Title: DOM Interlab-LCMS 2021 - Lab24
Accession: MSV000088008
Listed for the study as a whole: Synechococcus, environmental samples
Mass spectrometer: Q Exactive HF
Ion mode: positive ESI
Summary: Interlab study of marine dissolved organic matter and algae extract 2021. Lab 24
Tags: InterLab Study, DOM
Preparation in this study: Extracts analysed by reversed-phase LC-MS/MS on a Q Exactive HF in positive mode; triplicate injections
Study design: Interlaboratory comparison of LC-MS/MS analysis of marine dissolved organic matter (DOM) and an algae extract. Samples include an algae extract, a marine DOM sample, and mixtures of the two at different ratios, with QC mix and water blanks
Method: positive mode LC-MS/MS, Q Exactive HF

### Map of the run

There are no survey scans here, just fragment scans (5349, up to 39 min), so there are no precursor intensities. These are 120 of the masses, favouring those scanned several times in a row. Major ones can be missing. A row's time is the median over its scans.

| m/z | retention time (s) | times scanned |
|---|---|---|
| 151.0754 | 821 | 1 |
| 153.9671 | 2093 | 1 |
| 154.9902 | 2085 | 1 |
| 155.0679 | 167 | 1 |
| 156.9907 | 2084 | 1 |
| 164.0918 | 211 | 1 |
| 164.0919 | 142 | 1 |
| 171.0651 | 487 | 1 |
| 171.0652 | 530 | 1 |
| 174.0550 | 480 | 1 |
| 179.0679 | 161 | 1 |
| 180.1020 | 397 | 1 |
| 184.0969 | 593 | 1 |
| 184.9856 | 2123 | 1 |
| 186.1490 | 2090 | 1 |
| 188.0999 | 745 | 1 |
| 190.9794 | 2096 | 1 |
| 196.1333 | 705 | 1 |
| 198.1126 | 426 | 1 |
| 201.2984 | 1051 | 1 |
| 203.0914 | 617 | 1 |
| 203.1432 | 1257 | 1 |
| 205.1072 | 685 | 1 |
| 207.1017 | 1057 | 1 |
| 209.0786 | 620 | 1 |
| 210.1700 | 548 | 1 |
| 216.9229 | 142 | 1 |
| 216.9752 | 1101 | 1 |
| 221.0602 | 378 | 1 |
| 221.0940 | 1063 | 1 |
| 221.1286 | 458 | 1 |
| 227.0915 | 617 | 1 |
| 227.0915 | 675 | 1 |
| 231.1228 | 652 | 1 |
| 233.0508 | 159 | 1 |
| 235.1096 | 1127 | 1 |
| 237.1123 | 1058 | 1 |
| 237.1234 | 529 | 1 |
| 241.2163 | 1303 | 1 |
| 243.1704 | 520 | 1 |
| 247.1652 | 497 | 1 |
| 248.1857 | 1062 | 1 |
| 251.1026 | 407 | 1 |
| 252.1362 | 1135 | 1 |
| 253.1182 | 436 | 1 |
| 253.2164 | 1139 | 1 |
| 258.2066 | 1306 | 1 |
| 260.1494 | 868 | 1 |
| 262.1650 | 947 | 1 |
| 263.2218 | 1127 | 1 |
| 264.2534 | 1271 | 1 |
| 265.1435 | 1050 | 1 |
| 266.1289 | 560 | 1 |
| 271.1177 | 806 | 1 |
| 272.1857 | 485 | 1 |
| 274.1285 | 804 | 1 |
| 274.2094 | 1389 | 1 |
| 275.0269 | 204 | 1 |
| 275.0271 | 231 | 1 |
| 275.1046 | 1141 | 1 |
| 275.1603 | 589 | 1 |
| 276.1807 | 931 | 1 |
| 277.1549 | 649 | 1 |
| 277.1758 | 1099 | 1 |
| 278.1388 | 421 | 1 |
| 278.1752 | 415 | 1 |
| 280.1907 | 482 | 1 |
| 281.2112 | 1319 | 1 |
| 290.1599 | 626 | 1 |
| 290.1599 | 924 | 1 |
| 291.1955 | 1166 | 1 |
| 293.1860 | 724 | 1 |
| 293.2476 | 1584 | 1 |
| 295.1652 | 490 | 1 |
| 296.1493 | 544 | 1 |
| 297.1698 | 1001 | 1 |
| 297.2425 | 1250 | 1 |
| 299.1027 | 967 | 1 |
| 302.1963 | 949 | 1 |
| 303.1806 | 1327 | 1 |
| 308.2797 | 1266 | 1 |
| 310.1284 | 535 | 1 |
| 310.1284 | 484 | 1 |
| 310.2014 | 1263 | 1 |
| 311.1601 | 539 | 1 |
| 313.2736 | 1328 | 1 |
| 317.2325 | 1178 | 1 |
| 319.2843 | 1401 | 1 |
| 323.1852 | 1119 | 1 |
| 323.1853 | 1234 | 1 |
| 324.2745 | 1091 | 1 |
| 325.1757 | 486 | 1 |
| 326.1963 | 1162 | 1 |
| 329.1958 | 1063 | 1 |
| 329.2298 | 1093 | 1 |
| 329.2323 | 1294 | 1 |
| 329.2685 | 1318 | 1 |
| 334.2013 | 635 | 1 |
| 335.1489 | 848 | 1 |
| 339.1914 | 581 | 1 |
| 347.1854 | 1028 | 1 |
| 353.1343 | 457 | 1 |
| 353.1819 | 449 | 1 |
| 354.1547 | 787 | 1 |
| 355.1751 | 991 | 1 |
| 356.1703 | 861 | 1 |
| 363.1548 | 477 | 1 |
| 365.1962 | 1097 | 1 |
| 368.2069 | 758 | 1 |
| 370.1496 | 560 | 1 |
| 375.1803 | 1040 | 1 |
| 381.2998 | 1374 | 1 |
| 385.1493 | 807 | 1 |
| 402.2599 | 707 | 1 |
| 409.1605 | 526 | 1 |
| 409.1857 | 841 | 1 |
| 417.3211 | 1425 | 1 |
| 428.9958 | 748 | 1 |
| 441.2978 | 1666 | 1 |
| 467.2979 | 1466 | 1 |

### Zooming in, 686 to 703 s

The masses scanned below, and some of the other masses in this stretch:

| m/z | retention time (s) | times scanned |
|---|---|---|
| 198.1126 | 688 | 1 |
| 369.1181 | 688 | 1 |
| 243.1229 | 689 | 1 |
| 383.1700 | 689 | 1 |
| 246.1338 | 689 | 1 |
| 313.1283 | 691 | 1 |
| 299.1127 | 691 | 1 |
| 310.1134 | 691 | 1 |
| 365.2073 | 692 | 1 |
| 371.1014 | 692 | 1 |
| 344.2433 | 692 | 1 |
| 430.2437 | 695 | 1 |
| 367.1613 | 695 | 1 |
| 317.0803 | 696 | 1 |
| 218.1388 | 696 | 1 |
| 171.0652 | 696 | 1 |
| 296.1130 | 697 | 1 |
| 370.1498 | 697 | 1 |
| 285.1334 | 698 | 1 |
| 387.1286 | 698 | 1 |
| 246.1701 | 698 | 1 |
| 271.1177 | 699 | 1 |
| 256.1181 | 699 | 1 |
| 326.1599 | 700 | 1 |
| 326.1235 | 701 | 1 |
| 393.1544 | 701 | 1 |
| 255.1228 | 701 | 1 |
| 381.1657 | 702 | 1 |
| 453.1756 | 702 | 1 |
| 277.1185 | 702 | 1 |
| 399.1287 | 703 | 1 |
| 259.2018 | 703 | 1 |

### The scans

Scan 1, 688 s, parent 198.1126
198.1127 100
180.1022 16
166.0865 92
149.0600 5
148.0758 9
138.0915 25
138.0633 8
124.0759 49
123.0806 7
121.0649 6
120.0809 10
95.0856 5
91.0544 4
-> Ion formula C10H16NO3+; adduct and structure open.

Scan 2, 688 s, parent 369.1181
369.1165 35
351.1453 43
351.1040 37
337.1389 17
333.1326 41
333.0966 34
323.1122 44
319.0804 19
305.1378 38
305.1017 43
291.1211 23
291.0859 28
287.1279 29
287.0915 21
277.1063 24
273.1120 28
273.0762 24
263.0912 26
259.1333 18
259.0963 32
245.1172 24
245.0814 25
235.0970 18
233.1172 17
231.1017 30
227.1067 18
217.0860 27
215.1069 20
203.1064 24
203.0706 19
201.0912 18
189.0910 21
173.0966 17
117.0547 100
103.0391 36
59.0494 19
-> Ion formula C17H21O9+; adduct and structure open.

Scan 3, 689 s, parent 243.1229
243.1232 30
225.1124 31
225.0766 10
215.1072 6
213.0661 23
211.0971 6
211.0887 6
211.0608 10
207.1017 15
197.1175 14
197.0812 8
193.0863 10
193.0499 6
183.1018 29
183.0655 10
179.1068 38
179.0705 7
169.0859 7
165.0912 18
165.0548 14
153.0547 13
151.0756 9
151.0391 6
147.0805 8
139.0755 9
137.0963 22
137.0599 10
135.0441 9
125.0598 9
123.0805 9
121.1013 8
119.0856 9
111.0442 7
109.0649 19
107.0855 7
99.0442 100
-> C12H19O5+; most likely C12H18O5 as [M+H]+. No structure assigned.

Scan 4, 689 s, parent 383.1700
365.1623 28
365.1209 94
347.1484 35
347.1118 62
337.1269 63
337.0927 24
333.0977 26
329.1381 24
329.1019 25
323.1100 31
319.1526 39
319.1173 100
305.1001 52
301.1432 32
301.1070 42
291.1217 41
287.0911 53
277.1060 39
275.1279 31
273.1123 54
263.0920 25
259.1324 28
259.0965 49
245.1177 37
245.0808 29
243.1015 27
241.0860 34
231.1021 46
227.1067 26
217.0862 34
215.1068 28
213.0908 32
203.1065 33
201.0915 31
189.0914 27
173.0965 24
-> C19H27O8+; most likely C19H26O8 as [M+H]+. No structure assigned.

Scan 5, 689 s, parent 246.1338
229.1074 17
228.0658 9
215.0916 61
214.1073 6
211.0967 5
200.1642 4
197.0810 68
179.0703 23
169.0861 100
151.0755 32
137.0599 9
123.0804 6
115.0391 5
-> C11H20NO5+; most likely C11H16O5 as [M+NH4]+. No structure assigned.

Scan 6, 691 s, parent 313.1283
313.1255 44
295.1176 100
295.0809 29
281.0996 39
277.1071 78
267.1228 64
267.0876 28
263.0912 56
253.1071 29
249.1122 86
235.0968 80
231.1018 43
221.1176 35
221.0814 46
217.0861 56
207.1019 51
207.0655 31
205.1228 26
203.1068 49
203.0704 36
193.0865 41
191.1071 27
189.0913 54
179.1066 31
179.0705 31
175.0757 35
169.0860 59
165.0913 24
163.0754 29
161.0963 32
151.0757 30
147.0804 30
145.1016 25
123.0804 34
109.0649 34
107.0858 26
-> C15H21O7+; most likely C15H20O7 as [M+H]+. No structure assigned.

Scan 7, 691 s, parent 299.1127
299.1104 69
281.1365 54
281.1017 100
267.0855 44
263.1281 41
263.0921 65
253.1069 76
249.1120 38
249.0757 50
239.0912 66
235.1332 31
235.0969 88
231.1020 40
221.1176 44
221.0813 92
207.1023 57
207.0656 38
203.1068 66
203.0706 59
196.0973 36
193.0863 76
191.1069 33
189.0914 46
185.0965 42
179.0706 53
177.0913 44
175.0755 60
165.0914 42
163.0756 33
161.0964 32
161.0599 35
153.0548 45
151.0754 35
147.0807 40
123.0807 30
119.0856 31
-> C14H19O7+; most likely C14H18O7 as [M+H]+. No structure assigned.

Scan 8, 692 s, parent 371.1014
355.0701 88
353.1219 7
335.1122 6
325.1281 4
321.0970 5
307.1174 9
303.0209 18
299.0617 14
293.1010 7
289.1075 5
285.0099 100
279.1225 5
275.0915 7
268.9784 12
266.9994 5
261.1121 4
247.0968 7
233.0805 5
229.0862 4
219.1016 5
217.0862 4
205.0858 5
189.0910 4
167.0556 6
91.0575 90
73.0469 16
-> Likely siloxane background ion.

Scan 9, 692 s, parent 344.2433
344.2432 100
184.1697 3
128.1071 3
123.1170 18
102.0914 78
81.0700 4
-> C18H34NO5+; most likely C18H33NO5 as [M+H]+. No structure assigned. Class: Fatty Acyls.
Ranked candidates for C18H33NO5 [M+H]+: CCCOC(=O)CCC(=O)OC1CC(C)(C)N(CCO)C(C)(C)C1 (in silico), p=7% | CC(C)OC(=O)CCC(=O)OC1CC(C)(C)N(CCO)C(C)(C)C1 (in silico), p=4% | something else, p=89%

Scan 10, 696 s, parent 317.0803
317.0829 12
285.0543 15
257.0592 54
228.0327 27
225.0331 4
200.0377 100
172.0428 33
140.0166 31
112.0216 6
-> C12H17N2O6S+; most likely C12H16N2O6S as [M+H]+. No structure assigned. Class: Carboxylic acids and derivatives.
Ranked candidates for C12H16N2O6S [M+H]+: COC(=O)CNC(=O)C1CSC2(C(=O)OC)CCC(=O)N12 (in silico), p=11% | something else, p=89%

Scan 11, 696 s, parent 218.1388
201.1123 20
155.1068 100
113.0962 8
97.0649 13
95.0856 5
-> Ion formula C10H20NO4+; adduct and structure open.

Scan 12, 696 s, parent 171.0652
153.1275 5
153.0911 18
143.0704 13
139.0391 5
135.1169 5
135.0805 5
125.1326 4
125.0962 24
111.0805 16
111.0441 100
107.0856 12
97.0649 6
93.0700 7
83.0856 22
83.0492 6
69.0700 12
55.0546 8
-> C8H11O4+; most likely C8H10O4 as [M+H]+. No structure assigned.

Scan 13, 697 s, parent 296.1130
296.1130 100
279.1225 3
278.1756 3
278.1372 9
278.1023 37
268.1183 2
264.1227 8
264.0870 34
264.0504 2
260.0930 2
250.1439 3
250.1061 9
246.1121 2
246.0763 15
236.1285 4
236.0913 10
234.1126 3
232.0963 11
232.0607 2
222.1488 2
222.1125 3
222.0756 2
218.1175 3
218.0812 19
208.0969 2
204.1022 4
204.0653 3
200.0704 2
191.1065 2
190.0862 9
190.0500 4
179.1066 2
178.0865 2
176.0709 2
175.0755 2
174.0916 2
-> Ion formula C14H18NO6+; adduct and structure open.

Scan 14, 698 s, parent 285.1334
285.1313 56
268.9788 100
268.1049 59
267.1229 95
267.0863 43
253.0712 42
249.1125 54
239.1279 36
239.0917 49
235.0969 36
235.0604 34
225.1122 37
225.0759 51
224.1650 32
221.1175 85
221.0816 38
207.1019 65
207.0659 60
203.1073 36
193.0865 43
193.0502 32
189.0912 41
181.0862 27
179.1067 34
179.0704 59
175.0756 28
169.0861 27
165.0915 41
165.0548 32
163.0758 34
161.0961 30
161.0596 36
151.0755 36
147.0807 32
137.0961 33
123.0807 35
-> Best ion formula, uncertain: C14H21O6+.

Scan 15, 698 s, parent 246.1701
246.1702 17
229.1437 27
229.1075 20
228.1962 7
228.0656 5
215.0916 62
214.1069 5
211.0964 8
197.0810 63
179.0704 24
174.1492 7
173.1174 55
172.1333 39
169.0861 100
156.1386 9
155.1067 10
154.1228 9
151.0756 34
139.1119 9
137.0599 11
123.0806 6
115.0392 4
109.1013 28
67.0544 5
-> Ion formula C12H24NO4+; adduct and structure open.

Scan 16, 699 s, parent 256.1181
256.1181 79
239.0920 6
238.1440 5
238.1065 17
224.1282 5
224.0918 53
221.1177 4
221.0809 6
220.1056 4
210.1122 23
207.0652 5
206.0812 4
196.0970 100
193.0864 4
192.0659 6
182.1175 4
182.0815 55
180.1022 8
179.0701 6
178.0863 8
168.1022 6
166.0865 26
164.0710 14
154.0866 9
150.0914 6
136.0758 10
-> C12H18NO5+; most likely C12H17NO5 as [M+H]+. No structure assigned.

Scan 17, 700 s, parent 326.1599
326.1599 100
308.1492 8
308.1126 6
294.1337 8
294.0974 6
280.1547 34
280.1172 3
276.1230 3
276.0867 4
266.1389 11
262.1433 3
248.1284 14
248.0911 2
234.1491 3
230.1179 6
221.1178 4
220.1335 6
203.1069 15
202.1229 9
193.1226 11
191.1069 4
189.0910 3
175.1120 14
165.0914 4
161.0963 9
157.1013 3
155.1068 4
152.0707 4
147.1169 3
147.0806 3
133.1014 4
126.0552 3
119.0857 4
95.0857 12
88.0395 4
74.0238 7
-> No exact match. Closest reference: 3-Pyrrolidineacetic acid, 2-carboxy-4-[(1Z,3E,5R)-5-carboxy-1-methyl-1,3-hexadien-1-yl]-, (2S,3S,4S)-, CC(=CC=CC(C)C(=O)O)C1CNC(C(=O)O)C1CC(=O)O ([M+H]+ 312.1442), shifted by +14.0157 (+CH2). (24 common, 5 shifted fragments) Likely C16H23NO6, observed as [M+H]+. The formula is firmer than the structure.

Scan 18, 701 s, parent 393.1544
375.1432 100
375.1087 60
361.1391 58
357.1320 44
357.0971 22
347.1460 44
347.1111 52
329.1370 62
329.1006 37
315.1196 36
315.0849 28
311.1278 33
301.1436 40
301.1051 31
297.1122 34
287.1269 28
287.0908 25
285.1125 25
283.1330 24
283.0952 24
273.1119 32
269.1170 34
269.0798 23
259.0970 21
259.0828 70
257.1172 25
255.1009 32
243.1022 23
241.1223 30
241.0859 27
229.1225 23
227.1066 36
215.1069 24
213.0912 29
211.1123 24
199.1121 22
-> C20H25O8+; most likely C20H24O8 as [M+H]+. No structure assigned.

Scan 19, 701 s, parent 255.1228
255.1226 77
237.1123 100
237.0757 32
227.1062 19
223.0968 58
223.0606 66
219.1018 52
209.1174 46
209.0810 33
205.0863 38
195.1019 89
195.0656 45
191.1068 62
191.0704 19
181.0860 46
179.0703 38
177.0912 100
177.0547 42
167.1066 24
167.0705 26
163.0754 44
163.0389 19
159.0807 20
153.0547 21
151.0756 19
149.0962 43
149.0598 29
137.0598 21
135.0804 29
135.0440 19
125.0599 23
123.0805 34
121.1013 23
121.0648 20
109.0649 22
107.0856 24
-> C13H19O5+; most likely C13H18O5 as [M+H]+. No structure assigned.

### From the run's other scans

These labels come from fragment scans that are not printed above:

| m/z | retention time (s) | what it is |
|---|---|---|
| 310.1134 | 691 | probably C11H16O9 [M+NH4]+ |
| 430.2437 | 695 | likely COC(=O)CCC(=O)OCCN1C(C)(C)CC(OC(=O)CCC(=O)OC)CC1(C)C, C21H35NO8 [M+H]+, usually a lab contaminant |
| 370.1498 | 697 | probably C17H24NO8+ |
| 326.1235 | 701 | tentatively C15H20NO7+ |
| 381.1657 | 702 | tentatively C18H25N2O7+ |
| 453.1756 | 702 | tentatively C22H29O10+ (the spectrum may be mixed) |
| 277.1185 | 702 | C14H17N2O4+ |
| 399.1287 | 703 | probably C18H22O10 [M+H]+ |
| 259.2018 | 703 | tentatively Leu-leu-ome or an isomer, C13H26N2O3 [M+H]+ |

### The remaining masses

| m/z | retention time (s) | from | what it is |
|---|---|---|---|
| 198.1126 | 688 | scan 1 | C10H16NO3+ |
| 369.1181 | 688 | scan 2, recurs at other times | C17H21O9+ (perhaps background, or a peak's tail) |
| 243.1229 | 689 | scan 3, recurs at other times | probably C12H18O5 [M+H]+ (perhaps background, or a peak's tail) |
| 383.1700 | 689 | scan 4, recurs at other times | probably C19H26O8 [M+H]+ (perhaps background, or a peak's tail) |
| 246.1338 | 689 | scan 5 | probably C11H16O5 [M+NH4]+ |
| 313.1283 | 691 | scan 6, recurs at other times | probably C15H20O7 [M+H]+ (perhaps background, or a peak's tail) |
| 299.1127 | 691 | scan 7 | probably C14H18O7 [M+H]+ |
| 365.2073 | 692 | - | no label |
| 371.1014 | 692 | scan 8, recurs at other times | probably a siloxane background ion (perhaps background, or a peak's tail) |
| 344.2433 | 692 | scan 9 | probably C18H33NO5 [M+H]+ |
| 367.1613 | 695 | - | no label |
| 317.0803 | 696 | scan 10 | probably C12H16N2O6S [M+H]+ |
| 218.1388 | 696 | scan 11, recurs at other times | C10H20NO4+ (perhaps background, or a peak's tail) |
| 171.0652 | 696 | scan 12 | probably C8H10O4 [M+H]+ |
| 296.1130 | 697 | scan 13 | C14H18NO6+ |
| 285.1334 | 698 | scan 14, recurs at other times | tentatively C14H21O6+ (perhaps background, or a peak's tail) |
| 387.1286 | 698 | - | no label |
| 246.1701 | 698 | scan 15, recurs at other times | C12H24NO4+ (perhaps background, or a peak's tail) |
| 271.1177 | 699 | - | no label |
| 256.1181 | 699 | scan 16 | probably C12H17NO5 [M+H]+ |
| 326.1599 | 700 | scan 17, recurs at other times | probably C16H23NO6 [M+H]+ (perhaps background, or a peak's tail) |
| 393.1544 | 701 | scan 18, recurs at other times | probably C20H24O8 [M+H]+ (perhaps background, or a peak's tail) |
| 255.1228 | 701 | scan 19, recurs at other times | probably C13H18O5 [M+H]+ (perhaps background, or a peak's tail) |